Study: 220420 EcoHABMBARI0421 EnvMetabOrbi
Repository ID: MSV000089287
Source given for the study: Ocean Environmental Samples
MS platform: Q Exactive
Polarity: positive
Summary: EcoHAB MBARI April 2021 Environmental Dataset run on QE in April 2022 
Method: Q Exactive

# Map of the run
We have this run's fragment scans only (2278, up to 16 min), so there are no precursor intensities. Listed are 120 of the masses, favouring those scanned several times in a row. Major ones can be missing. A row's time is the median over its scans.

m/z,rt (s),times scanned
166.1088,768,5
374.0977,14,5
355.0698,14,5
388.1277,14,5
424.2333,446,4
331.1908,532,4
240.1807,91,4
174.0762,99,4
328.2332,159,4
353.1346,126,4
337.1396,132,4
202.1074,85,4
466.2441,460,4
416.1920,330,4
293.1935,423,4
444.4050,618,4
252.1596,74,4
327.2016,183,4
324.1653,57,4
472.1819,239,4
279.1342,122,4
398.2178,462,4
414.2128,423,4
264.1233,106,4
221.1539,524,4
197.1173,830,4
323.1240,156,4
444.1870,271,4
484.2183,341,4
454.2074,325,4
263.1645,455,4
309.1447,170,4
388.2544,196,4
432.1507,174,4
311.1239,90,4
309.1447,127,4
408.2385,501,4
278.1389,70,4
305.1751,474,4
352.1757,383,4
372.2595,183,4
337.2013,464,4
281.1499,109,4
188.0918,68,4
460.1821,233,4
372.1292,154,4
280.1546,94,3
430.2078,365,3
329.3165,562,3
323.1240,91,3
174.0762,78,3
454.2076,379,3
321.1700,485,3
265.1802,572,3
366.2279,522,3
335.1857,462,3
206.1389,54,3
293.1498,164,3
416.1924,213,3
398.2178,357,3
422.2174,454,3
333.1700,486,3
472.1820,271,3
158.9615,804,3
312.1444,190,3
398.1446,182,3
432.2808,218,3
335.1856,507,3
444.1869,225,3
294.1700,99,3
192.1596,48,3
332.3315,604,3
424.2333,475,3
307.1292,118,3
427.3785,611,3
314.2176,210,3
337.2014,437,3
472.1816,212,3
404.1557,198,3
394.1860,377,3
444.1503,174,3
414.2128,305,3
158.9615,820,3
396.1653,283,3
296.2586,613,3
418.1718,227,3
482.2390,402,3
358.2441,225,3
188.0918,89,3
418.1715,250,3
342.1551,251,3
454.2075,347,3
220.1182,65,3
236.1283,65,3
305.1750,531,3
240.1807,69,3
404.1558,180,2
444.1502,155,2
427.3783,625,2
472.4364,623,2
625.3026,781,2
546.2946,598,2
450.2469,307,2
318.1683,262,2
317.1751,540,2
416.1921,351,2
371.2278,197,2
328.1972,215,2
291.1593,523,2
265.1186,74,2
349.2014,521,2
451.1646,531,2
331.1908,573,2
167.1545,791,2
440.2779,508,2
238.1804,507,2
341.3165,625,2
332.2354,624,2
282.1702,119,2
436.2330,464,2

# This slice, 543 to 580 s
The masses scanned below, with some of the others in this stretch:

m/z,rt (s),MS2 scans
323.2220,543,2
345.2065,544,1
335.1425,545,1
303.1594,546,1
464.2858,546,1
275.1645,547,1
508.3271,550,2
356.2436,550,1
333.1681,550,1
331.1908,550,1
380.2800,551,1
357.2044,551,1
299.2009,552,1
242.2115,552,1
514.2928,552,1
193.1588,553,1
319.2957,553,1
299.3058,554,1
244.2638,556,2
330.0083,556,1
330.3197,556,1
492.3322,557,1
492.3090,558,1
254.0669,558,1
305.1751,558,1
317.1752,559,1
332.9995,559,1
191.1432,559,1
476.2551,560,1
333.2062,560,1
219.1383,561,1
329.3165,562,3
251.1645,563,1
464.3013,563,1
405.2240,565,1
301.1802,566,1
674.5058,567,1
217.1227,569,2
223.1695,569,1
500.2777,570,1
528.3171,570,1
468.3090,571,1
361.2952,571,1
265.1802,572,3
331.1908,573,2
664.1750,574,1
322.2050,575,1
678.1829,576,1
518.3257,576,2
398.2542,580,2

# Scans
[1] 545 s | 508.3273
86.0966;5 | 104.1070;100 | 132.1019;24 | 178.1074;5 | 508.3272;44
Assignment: [M+H]+ of C28H45NO7; probably CCC=CCC=CCC=CCC=CCC=CCC(=O)OCC(O)COC(OCC[N+](C)(C)C)C(=O)[O-] or a near isomer.
Peaks: m/z 508.3272 C28H46NO7+ precursor | m/z 178.1074 C7H16NO4+ | m/z 132.1019 C6H14NO2+ | m/z 104.1070 C5H14NO+ | m/z 86.0966 C5H12N+

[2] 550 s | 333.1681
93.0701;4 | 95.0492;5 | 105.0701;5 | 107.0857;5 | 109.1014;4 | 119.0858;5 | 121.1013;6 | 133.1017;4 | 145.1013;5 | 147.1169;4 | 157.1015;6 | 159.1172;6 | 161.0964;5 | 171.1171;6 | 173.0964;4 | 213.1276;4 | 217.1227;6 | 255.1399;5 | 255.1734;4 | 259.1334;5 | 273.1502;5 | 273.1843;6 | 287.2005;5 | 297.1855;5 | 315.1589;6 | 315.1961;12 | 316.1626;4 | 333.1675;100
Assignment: Best ion formula, uncertain: C17H26NaO5+. This ion alone may not settle the call.
Peaks: m/z 333.1675 C17H26NaO5+ precursor | m/z 259.1334 C16H19O3+ | m/z 217.1227 C14H17O2+ | m/z 213.1276 C15H17O+ | m/z 173.0964 C12H13O+ | m/z 171.1171 C13H15+ | m/z 161.0964 C11H13O+ | m/z 159.1172 C12H15+ | m/z 157.1015 C12H13+ | m/z 147.1169 C11H15+ | m/z 145.1013 C11H13+ | m/z 133.1017 C10H13+ | m/z 121.1013 C9H13+ | m/z 119.0858 C9H11+ | m/z 109.1014 C8H13+ | m/z 107.0857 C8H11+ | m/z 105.0701 C8H9+ | m/z 95.0492 C6H7O+ | m/z 93.0701 C7H9+

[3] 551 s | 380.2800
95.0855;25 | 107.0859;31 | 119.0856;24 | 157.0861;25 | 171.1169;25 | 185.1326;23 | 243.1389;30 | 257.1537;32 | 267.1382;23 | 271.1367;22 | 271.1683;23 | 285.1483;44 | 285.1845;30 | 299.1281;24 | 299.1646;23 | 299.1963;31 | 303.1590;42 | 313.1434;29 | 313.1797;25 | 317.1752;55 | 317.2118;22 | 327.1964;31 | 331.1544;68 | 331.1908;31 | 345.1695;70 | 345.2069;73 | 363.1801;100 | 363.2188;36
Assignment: Fragments with one fitting formula: 171.1169 C13H15+, 157.0861 C8H13O3+, 119.0856 C9H11+, 107.0859 C8H11+, 95.0855 C7H11+. No confident formula. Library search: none.

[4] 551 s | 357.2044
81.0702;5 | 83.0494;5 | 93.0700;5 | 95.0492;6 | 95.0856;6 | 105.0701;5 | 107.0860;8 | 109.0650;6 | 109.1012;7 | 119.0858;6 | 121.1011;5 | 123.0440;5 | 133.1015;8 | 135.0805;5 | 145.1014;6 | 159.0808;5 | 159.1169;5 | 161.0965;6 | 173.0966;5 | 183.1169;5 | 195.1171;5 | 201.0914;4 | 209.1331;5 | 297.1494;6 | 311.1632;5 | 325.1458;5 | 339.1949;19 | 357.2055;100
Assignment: Best ion formula, uncertain: C20H30NaO4+.
Peaks: m/z 357.2055 C20H30NaO4+ precursor | m/z 311.1632 C18H24NaO3+ (loss of C2H6O) | m/z 201.0914 C13H13O2+ | m/z 195.1171 C15H15+ | m/z 183.1169 C14H15+ | m/z 173.0966 C12H13O+ | m/z 161.0965 C11H13O+ | m/z 159.1169 C12H15+ | m/z 159.0808 C11H11O+ | m/z 145.1014 C11H13+ | m/z 135.0805 C9H11O+ | m/z 133.1015 C10H13+ | m/z 123.0440 C7H7O2+ | m/z 121.1011 C9H13+ | m/z 119.0858 C9H11+ | m/z 109.1012 C8H13+ | m/z 109.0650 C7H9O+ | m/z 107.0860 C8H11+ | m/z 105.0701 C8H9+ | m/z 95.0856 C7H11+ | m/z 95.0492 C6H7O+ | m/z 93.0700 C7H9+ | m/z 83.0494 C5H7O+ | m/z 81.0702 C6H9+

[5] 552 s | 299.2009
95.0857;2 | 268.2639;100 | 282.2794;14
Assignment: Ion formula C20H27O2+; adduct and structure open. This scan alone may not settle the call. Much of the strong signal is not assigned to this ion.

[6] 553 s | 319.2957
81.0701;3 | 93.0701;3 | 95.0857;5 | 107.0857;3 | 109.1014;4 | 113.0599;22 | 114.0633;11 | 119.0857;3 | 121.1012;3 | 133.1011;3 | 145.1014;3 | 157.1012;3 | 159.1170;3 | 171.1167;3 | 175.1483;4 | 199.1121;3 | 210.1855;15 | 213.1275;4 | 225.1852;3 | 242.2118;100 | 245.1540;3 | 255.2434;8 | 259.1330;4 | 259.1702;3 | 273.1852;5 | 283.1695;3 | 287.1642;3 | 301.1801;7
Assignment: Best ion formula, uncertain: C17H39N2O3+. This ion alone may not settle the call.
Peaks: m/z 255.2434 C15H31N2O+ | m/z 242.2118 C14H28NO2+ | m/z 113.0599 C6H9O2+ | m/z 109.1014 C8H13+ | m/z 95.0857 C7H11+

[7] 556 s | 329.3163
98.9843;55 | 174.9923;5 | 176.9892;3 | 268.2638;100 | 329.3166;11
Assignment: Ion C19H41N2O2+, likely [M+H]+ of C19H40N2O2; structure open.
Candidates for C19H40N2O2 [M+H]+, with the chance of each: N,N-dimethyl-3-(tetradecanoylamino)propan-1-amine oxide, CCCCCCCCCCCCCC(=O)NCCC[N+](C)(C)[O-], p=0.39 | something else, p=0.61
Peaks: m/z 329.3166 C19H41N2O2+ precursor | m/z 268.2638 C17H34NO+ (loss of C2H7NO)

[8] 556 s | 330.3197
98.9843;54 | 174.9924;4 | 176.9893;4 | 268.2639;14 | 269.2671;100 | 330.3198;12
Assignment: Ion formula C19H41N2O2+; adduct and structure open. The selected precursor is its M+1 isotope peak.

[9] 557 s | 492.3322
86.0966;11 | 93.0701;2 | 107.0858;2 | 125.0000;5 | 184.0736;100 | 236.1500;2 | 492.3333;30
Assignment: Fragments with one fitting formula: 86.0966 C5H12N+. Formula candidates: C28H46NO6+ 0.90. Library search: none.

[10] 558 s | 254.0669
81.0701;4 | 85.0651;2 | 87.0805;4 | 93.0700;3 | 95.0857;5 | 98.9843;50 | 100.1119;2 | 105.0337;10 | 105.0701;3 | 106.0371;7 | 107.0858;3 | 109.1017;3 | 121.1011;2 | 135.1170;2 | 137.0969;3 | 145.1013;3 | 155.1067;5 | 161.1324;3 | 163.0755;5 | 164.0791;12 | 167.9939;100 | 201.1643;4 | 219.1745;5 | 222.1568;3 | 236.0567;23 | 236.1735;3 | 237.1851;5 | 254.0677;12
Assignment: Ion C12H16NOS2+, likely [M+H]+ of C12H15NOS2; structure open. Class: Benzothiazoles. This scan alone may not settle the call.
Peaks: m/z 254.0677 C12H16NOS2+ precursor | m/z 236.0567 C12H14NS2+ (loss of H2O) | m/z 167.9939 C7H6NS2+ (loss of C5H10O) | m/z 105.0337 C7H5O+ | m/z 95.0857 C7H11+ | m/z 87.0805 C5H11O+ | m/z 81.0701 C6H9+

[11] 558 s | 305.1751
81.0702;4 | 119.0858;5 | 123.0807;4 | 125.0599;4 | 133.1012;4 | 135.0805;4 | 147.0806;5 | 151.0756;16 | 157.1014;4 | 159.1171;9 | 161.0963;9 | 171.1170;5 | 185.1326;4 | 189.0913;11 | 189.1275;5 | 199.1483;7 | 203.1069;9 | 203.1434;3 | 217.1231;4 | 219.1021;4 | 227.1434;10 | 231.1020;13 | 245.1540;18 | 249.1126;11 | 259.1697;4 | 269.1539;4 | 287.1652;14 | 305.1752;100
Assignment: Ion formula C18H25O4+; adduct and structure open.
Peaks: m/z 305.1752 C18H25O4+ precursor | m/z 287.1652 C18H23O3+ (loss of H2O) | m/z 269.1539 C18H21O2+ (loss of 2 H2O) | m/z 259.1697 C17H23O2+ (loss of CH2O2) | m/z 249.1126 C14H17O4+ (loss of C4H8) | m/z 245.1540 C16H21O2+ (loss of C2H4O2) | m/z 231.1020 C14H15O3+ (loss of C4H10O) | m/z 227.1434 C16H19O+ (loss of C2H6O3) | m/z 219.1021 C13H15O3+ (loss of C5H10O) | m/z 217.1231 C14H17O2+ (loss of C4H8O2) | m/z 203.1434 C14H19O+ | m/z 203.1069 C13H15O2+ | m/z 199.1483 C15H19+ | m/z 189.1275 C13H17O+ | m/z 189.0913 C12H13O2+ | m/z 185.1326 C14H17+ | m/z 171.1170 C13H15+ | m/z 161.0963 C11H13O+ | m/z 159.1171 C12H15+ | m/z 157.1014 C12H13+ | m/z 151.0756 C9H11O2+ | m/z 147.0806 C10H11O+ | m/z 135.0805 C9H11O+ | m/z 133.1012 C10H13+ | m/z 125.0599 C7H9O2+ | m/z 123.0807 C8H11O+ | m/z 119.0858 C9H11+ | m/z 81.0702 C6H9+

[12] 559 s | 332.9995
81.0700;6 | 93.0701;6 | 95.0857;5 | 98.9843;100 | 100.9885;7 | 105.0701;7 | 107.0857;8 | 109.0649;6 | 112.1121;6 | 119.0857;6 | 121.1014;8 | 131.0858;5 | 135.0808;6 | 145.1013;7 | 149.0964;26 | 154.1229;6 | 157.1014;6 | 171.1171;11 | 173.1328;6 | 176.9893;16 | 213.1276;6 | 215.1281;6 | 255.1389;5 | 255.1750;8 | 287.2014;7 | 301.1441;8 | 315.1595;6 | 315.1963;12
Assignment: Fragments with one fitting formula: 131.0858 C10H11+, 121.1014 C9H13+, 119.0857 C9H11+, 112.1121 C7H14N+, 109.0649 C7H9O+, 107.0857 C8H11+, 105.0701 C8H9+, 95.0857 C7H11+, 93.0701 C7H9+, 81.0700 C6H9+. No confident formula. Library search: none.

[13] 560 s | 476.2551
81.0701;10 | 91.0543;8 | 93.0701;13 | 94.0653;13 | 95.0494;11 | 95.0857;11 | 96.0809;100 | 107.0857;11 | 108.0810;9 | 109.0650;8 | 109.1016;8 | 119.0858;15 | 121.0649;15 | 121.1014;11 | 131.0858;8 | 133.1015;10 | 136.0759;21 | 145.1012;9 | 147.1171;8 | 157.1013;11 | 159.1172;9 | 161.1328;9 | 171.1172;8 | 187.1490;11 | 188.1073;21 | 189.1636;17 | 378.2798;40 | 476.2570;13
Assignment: Fragments with one fitting formula: 171.1172 C13H15+, 161.1328 C12H17+, 159.1172 C12H15+, 157.1013 C12H13+, 147.1171 C11H15+, 145.1012 C11H13+, 136.0759 C8H10NO+, 133.1015 C10H13+, 131.0858 C10H11+, 121.1014 C9H13+, 121.0649 C8H9O+, 119.0858 C9H11+, 109.1016 C8H13+, 109.0650 C7H9O+, 108.0810 C7H10N+, 107.0857 C8H11+, 96.0809 C6H10N+, 95.0857 C7H11+, 95.0494 C6H7O+, 94.0653 C6H8N+, 93.0701 C7H9+, 91.0543 C7H7+, 81.0701 C6H9+. Often a marker: 136.0759 (tyrosine immonium); isomers are possible. No confident formula. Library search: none.

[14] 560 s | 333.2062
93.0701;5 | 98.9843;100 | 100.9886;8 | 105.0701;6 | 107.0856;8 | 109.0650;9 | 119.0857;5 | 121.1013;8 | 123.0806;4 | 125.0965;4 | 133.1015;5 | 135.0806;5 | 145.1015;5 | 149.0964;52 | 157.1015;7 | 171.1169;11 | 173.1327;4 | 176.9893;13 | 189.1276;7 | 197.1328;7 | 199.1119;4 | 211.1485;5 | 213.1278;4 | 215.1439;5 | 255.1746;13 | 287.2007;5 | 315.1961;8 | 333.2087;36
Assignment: Ion formula C20H29O4+; adduct and structure open. Much of the strong signal is not assigned to this ion.

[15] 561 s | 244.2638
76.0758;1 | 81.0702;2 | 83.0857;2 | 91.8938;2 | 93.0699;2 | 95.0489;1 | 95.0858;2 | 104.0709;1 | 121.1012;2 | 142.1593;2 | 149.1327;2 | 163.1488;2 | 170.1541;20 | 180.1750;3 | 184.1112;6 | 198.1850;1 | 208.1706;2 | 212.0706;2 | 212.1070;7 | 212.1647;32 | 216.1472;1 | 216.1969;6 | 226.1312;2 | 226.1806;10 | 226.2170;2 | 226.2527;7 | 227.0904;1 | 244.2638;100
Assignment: Best ion formula, uncertain: C15H34NO+.

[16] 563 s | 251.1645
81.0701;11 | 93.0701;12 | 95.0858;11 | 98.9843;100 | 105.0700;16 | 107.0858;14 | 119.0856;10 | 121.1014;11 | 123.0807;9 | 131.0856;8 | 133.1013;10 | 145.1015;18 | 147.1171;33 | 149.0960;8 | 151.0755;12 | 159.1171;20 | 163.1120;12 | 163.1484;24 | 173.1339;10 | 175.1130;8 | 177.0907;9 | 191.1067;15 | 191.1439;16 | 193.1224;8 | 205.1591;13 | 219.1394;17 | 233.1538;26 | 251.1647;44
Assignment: Ion C15H23O3+, likely [M+H]+ of C15H22O3; structure open.
Peaks: m/z 251.1647 C15H23O3+ precursor | m/z 233.1538 C15H21O2+ (loss of H2O) | m/z 205.1591 C14H21O+ (loss of CH2O2) | m/z 193.1224 C12H17O2+ (loss of C3H6O) | m/z 191.1439 C13H19O+ (loss of C2H4O2) | m/z 191.1067 C12H15O2+ (loss of C3H8O) | m/z 177.0907 C11H13O2+ (loss of C4H10O) | m/z 163.1484 C12H19+ (loss of C3H4O3) | m/z 163.1120 C11H15O+ (loss of C4H8O2) | m/z 159.1171 C12H15+ (loss of C3H8O3) | m/z 151.0755 C9H11O2+ | m/z 149.0960 C10H13O+ | m/z 147.1171 C11H15+ | m/z 145.1015 C11H13+ | m/z 133.1013 C10H13+ | m/z 131.0856 C10H11+ | m/z 123.0807 C8H11O+ | m/z 121.1014 C9H13+ | m/z 119.0856 C9H11+ | m/z 107.0858 C8H11+ | m/z 105.0700 C8H9+ | m/z 95.0858 C7H11+ | m/z 93.0701 C7H9+ | m/z 81.0701 C6H9+

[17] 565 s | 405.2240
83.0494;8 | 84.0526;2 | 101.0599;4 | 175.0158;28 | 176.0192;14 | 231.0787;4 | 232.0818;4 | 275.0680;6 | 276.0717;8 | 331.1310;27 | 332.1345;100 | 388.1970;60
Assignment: Neutral losses: NH3 to 388.1970. Formula candidates: C18H33N2O8+ 0.77. Under C18H33N2O8+: assigned product ions: 388.1970 C18H30NO8+, 332.1345 C14H22NO8+, 276.0717 C10H14NO8+, 232.0818 C9H14NO6+, 83.0494 C5H7O+. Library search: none.

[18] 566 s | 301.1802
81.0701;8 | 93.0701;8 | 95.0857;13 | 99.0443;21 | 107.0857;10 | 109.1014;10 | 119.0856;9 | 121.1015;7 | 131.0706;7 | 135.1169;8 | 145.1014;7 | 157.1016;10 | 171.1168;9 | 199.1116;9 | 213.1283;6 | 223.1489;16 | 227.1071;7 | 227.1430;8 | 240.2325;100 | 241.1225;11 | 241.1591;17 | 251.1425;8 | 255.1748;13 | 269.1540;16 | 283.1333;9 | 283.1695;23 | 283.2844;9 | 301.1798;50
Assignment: Ion formula C19H25O3+; adduct and structure open.
Peaks: m/z 301.1798 C19H25O3+ precursor | m/z 283.1695 C19H23O2+ (loss of H2O) | m/z 269.1540 C18H21O2+ (loss of CH4O) | m/z 255.1748 C18H23O+ (loss of CH2O2) | m/z 251.1425 C18H19O+ | m/z 241.1591 C17H21O+ (loss of C2H4O2) | m/z 241.1225 C16H17O2+ (loss of C3H8O) | m/z 227.1430 C16H19O+ (loss of C3H6O2) | m/z 227.1071 C15H15O2+ (loss of C4H10O) | m/z 223.1489 C17H19+ (loss of C2H6O3) | m/z 213.1283 C15H17O+ (loss of C4H8O2) | m/z 199.1116 C14H15O+ | m/z 171.1168 C13H15+ | m/z 157.1016 C12H13+ | m/z 145.1014 C11H13+ | m/z 135.1169 C10H15+ | m/z 131.0706 C6H11O3+ | m/z 121.1015 C9H13+ | m/z 119.0856 C9H11+ | m/z 109.1014 C8H13+ | m/z 107.0857 C8H11+ | m/z 99.0443 C5H7O2+ | m/z 95.0857 C7H11+ | m/z 93.0701 C7H9+ | m/z 81.0701 C6H9+

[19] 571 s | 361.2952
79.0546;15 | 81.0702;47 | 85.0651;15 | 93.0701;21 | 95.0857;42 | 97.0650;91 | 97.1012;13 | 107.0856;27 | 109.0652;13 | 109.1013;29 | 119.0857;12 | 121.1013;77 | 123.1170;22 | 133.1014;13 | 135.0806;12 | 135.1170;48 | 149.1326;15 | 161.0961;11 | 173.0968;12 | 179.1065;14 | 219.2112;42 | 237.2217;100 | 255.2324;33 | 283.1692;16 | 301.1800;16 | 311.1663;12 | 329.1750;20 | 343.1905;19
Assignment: Best ion formula, uncertain: C20H41O5+.
Peaks: m/z 255.2324 C16H31O2+ | m/z 179.1065 C11H15O2+ | m/z 161.0961 C11H13O+ | m/z 149.1326 C11H17+ | m/z 135.1170 C10H15+ | m/z 135.0806 C9H11O+ | m/z 133.1014 C10H13+ | m/z 123.1170 C9H15+ | m/z 121.1013 C9H13+ | m/z 119.0857 C9H11+ | m/z 109.1013 C8H13+ | m/z 109.0652 C7H9O+ | m/z 107.0856 C8H11+ | m/z 97.1012 C7H13+ | m/z 97.0650 C6H9O+ | m/z 95.0857 C7H11+ | m/z 93.0701 C7H9+ | m/z 85.0651 C5H9O+ | m/z 81.0702 C6H9+ | m/z 79.0546 C6H7+

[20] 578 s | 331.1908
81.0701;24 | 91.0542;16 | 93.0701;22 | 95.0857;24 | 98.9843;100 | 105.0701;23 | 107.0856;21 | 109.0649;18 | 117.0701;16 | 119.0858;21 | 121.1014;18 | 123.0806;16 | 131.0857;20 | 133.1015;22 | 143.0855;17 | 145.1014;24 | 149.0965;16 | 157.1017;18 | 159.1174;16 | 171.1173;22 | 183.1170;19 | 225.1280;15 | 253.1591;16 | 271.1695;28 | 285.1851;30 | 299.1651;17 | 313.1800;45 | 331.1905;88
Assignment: Ion formula C20H27O4+; adduct and structure open.
Peaks: m/z 331.1905 C20H27O4+ precursor | m/z 313.1800 C20H25O3+ (loss of H2O) | m/z 299.1651 C19H23O3+ (loss of CH4O) | m/z 285.1851 C19H25O2+ (loss of CH2O2) | m/z 271.1695 C18H23O2+ (loss of C2H4O2) | m/z 253.1591 C18H21O+ (loss of C2H6O3) | m/z 225.1280 C16H17O+ | m/z 183.1170 C14H15+ | m/z 171.1173 C13H15+ | m/z 159.1174 C12H15+ | m/z 157.1017 C12H13+ | m/z 149.0965 C10H13O+ | m/z 145.1014 C11H13+ | m/z 143.0855 C11H11+ | m/z 133.1015 C10H13+ | m/z 131.0857 C10H11+ | m/z 123.0806 C8H11O+ | m/z 121.1014 C9H13+ | m/z 119.0858 C9H11+ | m/z 117.0701 C9H9+ | m/z 109.0649 C7H9O+ | m/z 107.0856 C8H11+ | m/z 105.0701 C8H9+ | m/z 95.0857 C7H11+ | m/z 93.0701 C7H9+ | m/z 91.0542 C7H7+ | m/z 81.0701 C6H9+

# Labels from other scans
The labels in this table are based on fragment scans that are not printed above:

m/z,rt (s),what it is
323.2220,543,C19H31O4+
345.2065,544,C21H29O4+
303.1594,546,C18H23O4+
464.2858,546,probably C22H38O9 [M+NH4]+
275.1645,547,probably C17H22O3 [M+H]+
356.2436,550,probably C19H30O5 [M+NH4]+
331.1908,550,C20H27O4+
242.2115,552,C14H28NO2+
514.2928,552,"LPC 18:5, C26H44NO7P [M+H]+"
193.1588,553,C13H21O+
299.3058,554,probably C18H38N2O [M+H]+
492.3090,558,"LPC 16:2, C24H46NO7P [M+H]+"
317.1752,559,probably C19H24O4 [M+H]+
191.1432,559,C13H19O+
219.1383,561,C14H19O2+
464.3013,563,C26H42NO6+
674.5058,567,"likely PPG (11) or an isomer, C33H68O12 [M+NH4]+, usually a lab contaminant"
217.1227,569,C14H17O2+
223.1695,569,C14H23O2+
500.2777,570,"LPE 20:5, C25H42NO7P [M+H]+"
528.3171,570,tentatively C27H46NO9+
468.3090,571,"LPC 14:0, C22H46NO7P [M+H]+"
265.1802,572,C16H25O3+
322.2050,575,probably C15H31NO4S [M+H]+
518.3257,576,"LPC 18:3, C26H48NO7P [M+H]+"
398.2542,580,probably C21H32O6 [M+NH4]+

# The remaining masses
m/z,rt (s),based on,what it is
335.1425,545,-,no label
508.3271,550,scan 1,"likely CCC=CCC=CCC=CCC=CCC=CCC(=O)OCC(O)COC(OCC[N+](C)(C)C)C(=O)[O-] or an isomer, C28H45NO7 [M+H]+"
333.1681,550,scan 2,tentatively C17H26NaO5+
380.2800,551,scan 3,no label
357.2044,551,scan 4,tentatively C20H30NaO4+
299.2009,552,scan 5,probably C20H27O2+ (the spectrum may be mixed)
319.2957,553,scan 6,tentatively C17H39N2O3+
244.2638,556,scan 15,tentatively C15H34NO+
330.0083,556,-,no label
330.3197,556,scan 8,perhaps an isotope peak of C19H41N2O2+
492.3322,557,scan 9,no label
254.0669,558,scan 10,probably C12H15NOS2 [M+H]+
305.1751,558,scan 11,C18H25O4+
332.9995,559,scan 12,no label
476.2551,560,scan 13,no label
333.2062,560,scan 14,probably C20H29O4+ (the spectrum may be mixed)
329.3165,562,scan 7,probably C19H40N2O2 [M+H]+
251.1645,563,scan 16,probably C15H22O3 [M+H]+
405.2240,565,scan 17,no label
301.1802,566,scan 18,C19H25O3+
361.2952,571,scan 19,tentatively C20H41O5+
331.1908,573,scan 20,C20H27O4+
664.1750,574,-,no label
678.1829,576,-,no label